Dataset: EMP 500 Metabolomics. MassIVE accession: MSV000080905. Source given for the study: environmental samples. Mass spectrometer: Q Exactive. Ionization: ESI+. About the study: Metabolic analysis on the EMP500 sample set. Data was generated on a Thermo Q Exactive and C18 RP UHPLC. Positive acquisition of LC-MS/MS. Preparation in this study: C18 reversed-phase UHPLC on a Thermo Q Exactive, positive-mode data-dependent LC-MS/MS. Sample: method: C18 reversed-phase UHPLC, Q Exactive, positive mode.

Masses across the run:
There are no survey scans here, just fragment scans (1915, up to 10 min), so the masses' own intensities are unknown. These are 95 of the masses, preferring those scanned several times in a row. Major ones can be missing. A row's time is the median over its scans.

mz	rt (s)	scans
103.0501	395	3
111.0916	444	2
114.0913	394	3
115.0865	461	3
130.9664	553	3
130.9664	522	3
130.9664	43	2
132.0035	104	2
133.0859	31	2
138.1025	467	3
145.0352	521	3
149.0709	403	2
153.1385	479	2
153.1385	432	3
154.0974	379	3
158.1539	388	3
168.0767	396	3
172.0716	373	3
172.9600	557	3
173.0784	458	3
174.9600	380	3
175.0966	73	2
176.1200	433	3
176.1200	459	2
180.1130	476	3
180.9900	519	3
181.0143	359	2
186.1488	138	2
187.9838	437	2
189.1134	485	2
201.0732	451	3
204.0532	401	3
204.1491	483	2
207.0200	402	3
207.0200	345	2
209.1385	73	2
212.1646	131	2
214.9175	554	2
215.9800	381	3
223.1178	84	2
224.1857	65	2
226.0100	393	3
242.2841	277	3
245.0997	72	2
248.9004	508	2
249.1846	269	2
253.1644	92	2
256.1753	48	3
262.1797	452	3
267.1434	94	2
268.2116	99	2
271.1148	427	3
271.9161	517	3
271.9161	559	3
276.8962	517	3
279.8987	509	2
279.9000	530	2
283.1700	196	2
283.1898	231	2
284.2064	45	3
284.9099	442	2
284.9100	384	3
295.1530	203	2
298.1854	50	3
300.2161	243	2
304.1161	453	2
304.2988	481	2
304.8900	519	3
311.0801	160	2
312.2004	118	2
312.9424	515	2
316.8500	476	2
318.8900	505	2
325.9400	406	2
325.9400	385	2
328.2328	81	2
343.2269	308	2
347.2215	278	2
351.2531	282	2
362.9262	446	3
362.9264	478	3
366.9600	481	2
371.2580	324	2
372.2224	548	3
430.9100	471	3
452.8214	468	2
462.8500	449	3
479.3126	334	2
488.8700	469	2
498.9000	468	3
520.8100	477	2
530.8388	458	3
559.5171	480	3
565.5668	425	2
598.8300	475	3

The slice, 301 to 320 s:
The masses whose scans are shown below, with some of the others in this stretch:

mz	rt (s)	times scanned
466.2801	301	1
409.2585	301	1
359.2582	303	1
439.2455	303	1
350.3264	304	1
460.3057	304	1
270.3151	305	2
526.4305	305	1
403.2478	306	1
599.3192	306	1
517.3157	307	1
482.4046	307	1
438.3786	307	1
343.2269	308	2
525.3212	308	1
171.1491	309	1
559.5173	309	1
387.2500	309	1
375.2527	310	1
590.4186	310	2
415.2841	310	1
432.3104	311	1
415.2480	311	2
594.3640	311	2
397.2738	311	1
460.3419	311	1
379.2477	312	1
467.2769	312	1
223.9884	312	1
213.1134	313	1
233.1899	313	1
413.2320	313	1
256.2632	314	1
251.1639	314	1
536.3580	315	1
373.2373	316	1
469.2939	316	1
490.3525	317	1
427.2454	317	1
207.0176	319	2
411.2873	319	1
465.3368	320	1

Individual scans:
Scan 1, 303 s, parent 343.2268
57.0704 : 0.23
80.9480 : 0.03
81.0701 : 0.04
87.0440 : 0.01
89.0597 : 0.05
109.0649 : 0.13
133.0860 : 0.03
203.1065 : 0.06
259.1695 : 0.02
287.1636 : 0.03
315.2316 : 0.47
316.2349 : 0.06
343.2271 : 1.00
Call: Assigned ions: 315.2316 C21H31O2+, 203.1065 C13H15O2+, 109.0649 C7H9O+, 57.0704 C4H9+. Composition C22H31O3+; not identified further. Confidence 0.99.

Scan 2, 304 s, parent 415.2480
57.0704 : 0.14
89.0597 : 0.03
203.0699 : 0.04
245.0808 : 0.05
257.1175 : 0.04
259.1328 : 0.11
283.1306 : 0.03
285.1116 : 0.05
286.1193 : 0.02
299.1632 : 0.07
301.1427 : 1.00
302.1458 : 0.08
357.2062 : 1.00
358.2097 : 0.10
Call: Best ion formula, uncertain: C25H35O5+. Confidence 0.52.

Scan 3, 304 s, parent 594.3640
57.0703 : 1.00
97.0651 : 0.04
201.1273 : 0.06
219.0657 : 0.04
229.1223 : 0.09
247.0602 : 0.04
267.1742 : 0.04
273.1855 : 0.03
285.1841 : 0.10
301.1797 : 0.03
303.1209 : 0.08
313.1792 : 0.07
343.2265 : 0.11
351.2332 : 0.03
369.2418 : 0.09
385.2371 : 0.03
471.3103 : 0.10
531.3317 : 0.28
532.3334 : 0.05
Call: C32H52NO9+; most likely C32H48O9 as [M+NH4]+. No structure assigned. Confidence 0.97.

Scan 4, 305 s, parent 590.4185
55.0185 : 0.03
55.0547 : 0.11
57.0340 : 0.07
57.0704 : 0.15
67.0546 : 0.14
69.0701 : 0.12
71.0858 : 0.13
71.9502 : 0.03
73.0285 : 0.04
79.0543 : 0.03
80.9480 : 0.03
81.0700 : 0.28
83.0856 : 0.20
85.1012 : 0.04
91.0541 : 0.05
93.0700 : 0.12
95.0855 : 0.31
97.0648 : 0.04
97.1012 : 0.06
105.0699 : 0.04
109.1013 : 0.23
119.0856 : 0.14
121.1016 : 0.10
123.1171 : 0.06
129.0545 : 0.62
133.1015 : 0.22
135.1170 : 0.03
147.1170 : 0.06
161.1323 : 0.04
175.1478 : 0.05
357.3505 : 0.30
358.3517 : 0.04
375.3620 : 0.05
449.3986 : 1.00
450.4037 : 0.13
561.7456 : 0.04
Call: Mass differences fit C2H8NO4P to 449.3986. Best ion formula, uncertain: C31H61NO7P+. Confidence 0.90. Class: Glycerophospholipids.

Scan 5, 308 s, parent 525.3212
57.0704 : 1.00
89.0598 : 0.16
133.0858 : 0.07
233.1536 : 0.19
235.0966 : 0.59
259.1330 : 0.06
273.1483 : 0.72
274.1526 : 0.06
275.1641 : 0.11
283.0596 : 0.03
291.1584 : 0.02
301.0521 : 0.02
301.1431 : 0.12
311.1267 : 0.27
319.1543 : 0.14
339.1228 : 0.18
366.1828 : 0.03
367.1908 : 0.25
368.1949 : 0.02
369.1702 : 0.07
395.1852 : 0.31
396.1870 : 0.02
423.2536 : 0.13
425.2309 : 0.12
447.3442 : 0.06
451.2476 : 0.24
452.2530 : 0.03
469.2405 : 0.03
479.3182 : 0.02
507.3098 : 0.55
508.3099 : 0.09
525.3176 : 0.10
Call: Assigned product ions: 507.3098 C32H43O5+, 395.1852 C24H27O5+, 311.1267 C19H19O4+, 273.1483 C17H21O3+, 235.0966 C13H15O4+, 57.0704 C4H9+. Best ion formula, uncertain: C32H45O6+. Confidence 0.80.

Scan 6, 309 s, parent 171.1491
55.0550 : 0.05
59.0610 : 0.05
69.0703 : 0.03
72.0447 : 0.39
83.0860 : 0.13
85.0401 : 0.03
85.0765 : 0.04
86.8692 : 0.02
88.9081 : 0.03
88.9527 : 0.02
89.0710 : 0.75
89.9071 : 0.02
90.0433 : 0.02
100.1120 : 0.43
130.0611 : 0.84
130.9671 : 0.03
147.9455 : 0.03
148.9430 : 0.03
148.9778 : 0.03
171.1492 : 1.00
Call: C9H19N2O+; most likely C9H18N2O as [M+H]+. No structure assigned. Confidence 0.92.

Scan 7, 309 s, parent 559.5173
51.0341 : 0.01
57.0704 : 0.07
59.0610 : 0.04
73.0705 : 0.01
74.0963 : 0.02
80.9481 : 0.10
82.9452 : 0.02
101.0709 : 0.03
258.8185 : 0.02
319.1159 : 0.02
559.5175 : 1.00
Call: Reads as inorganic or metal-containing ion. This scan alone may not settle the call. Confidence 0.78.

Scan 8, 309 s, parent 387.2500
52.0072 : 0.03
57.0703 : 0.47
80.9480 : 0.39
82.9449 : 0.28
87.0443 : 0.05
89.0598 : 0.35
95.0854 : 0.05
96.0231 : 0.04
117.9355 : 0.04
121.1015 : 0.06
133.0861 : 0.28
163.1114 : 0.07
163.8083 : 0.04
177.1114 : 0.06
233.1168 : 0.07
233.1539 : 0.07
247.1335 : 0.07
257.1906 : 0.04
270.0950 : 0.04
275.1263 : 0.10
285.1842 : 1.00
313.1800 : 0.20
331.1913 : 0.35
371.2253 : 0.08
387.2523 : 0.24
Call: Small ions: 133.0861 C6H13O3+, 121.1015 C9H13+, 95.0854 C7H11+, 89.0598 C4H9O2+, 57.0703 C4H9+. Commonly read as 133.0861 (polyethylene glycol unit), 89.0598 (polyethylene glycol unit), though other structures fit. No confident formula. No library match.

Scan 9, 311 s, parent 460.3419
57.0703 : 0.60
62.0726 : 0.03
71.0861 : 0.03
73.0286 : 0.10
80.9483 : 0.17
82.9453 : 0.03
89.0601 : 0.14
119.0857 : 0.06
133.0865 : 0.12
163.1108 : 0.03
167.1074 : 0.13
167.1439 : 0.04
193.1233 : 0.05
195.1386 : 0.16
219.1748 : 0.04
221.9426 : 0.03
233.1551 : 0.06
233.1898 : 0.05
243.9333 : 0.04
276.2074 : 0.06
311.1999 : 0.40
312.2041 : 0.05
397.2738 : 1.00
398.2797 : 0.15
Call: Assigned ions: 397.2738 C26H37O3+, 195.1386 C12H19O2+, 167.1074 C10H15O2+, 57.0703 C4H9+. C28H46NO4+; most likely C28H42O4 as [M+NH4]+. No structure assigned. Confidence 0.83.

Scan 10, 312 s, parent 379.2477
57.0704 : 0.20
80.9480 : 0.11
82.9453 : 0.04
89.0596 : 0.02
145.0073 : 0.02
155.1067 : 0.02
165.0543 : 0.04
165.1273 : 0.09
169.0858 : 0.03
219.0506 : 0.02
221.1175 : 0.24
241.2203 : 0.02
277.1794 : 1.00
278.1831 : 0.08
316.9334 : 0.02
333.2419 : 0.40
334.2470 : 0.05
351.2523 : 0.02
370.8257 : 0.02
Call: Mass differences fit CH2O2 to 333.2419. C22H35O5+; most likely C22H34O5 as [M+H]+. No structure assigned. Confidence 0.83.

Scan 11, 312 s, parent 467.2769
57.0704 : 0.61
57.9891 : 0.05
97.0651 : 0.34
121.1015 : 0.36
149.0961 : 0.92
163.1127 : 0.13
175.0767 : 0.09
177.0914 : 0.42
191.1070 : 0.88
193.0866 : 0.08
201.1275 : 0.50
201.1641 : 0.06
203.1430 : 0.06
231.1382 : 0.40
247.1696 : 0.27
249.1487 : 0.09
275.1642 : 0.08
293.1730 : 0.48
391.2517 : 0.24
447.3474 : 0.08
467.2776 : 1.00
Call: Best ion formula, uncertain: C27H40NaO5+. This ion alone may not settle the call. Confidence 0.65.

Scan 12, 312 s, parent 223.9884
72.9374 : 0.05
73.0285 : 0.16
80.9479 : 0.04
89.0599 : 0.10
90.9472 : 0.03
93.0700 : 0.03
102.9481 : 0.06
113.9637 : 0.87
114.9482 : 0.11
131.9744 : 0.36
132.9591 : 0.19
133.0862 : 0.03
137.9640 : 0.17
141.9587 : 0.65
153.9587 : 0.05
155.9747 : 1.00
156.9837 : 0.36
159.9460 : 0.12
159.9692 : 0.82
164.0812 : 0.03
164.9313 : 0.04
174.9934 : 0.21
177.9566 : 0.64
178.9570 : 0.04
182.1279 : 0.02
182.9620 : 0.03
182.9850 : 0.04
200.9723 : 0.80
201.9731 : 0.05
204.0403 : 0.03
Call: Reads as inorganic or metal-containing ion. Confidence 0.80.

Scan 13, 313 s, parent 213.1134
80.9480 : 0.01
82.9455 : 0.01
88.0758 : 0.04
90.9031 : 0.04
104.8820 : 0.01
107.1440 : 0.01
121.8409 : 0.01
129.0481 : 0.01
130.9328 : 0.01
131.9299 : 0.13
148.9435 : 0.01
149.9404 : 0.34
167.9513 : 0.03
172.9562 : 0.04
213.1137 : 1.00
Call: Reads as inorganic or metal-containing ion. Confidence 0.80.

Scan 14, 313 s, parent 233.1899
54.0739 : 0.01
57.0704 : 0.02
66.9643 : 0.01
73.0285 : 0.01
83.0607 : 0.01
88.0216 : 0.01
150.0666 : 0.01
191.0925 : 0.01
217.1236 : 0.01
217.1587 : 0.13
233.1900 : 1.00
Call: Best ion formula, uncertain: C16H25O+. Confidence 0.73.

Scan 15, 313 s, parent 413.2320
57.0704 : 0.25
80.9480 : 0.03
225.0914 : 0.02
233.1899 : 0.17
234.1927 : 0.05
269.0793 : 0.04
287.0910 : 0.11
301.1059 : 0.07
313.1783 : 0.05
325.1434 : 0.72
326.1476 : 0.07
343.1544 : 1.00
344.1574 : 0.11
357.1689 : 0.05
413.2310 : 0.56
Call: C25H33O5+; most likely C25H32O5 as [M+H]+. No structure assigned. Confidence 0.76.

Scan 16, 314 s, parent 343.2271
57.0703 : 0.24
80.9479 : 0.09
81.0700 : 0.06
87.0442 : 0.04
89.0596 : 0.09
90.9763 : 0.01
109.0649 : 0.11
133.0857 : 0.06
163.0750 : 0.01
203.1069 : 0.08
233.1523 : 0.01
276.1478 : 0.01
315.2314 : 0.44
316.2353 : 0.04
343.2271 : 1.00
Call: Assigned product ions: 315.2314 C21H31O2+, 109.0649 C7H9O+, 57.0703 C4H9+. Composition C22H31O3+; not identified further. Possibly formed in the source. Confidence 0.99.

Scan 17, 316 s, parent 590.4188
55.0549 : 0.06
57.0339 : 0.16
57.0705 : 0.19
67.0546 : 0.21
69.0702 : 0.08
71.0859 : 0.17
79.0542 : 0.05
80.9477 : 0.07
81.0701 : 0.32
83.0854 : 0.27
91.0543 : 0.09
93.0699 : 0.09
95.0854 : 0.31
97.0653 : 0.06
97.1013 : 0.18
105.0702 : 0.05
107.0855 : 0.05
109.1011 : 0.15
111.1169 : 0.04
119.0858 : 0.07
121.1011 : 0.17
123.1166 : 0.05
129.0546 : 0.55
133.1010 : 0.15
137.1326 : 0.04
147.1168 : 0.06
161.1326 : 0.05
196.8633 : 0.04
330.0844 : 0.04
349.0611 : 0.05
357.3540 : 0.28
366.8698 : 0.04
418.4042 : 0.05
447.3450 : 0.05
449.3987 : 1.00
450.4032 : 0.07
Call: Mass differences fit C2H8NO4P to 449.3987. Best ion formula, uncertain: C31H61NO7P+. Confidence 0.90.

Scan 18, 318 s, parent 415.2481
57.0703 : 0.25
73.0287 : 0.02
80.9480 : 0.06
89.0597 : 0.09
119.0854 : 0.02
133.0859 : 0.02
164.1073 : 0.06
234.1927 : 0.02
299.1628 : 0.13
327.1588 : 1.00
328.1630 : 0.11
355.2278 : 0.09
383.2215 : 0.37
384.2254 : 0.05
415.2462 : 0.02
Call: C25H35O5+; most likely C25H34O5 as [M+H]+. No structure assigned. Confidence 0.92.

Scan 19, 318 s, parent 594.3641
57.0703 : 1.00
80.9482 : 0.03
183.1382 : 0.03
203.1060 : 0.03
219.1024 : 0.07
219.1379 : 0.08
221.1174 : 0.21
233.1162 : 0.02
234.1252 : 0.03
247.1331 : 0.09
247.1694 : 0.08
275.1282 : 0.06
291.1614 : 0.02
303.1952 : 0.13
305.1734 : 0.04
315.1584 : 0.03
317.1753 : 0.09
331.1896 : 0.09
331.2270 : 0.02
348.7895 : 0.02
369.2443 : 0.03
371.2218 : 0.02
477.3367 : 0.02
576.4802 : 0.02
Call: Best ion formula, uncertain: C32H52NO9+. This ion alone may not settle the call. Confidence 0.69.

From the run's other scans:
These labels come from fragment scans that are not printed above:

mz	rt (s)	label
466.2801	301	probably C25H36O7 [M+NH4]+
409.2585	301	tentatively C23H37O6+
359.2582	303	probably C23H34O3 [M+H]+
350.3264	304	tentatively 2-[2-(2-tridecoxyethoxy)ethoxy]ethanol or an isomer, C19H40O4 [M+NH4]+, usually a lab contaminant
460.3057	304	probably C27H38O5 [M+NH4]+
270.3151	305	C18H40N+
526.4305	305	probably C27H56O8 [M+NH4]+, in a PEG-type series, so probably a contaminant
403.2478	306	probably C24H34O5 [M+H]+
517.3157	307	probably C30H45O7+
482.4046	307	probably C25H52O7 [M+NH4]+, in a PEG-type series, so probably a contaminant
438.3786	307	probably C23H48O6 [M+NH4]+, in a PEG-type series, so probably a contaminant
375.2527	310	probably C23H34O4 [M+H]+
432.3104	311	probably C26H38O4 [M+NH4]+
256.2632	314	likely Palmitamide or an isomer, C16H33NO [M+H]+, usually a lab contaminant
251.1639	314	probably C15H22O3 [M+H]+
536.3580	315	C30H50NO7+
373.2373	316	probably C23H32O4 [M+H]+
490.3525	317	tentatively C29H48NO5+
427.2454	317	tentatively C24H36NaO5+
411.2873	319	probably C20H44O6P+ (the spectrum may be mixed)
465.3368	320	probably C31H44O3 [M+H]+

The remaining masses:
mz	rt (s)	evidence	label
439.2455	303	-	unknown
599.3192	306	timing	probably [M+Na]+ of the molecule that gives 594.3640 (C32H48O9)
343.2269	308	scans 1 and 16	C22H31O3+
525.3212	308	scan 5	tentatively C32H45O6+
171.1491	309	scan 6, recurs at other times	probably C9H18N2O [M+H]+ (perhaps background, or a peak's tail)
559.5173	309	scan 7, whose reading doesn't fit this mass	unknown
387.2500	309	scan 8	unknown
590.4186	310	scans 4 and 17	tentatively C31H61NO7P+
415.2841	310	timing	probably [M+H]+ of the molecule that gives 432.3104 (C26H38O4)
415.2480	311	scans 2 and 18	probably C25H34O5 [M+H]+
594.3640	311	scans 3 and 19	probably C32H48O9 [M+NH4]+
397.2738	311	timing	probably [M+H-H2O]+ of the molecule that gives 432.3104 (C26H38O4)
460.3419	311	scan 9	probably C28H42O4 [M+NH4]+
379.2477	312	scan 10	probably C22H34O5 [M+H]+
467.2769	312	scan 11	tentatively C27H40NaO5+
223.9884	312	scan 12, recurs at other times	probably an inorganic or metal-containing ion (perhaps background, or a peak's tail)
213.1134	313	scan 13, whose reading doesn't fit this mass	unknown
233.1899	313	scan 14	tentatively C16H25O+
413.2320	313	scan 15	probably C25H32O5 [M+H]+
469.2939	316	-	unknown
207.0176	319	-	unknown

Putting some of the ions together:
- At 311 s, 3 masses probably come from one molecule, C26H38O4: 432.3104 [M+NH4]+, 415.2841 [M+H]+ and 397.2738 [M+H-H2O]+.
- At 311 s, 2 masses probably come from one molecule, C32H48O9: 594.3640 [M+NH4]+ and 599.3192 [M+Na]+.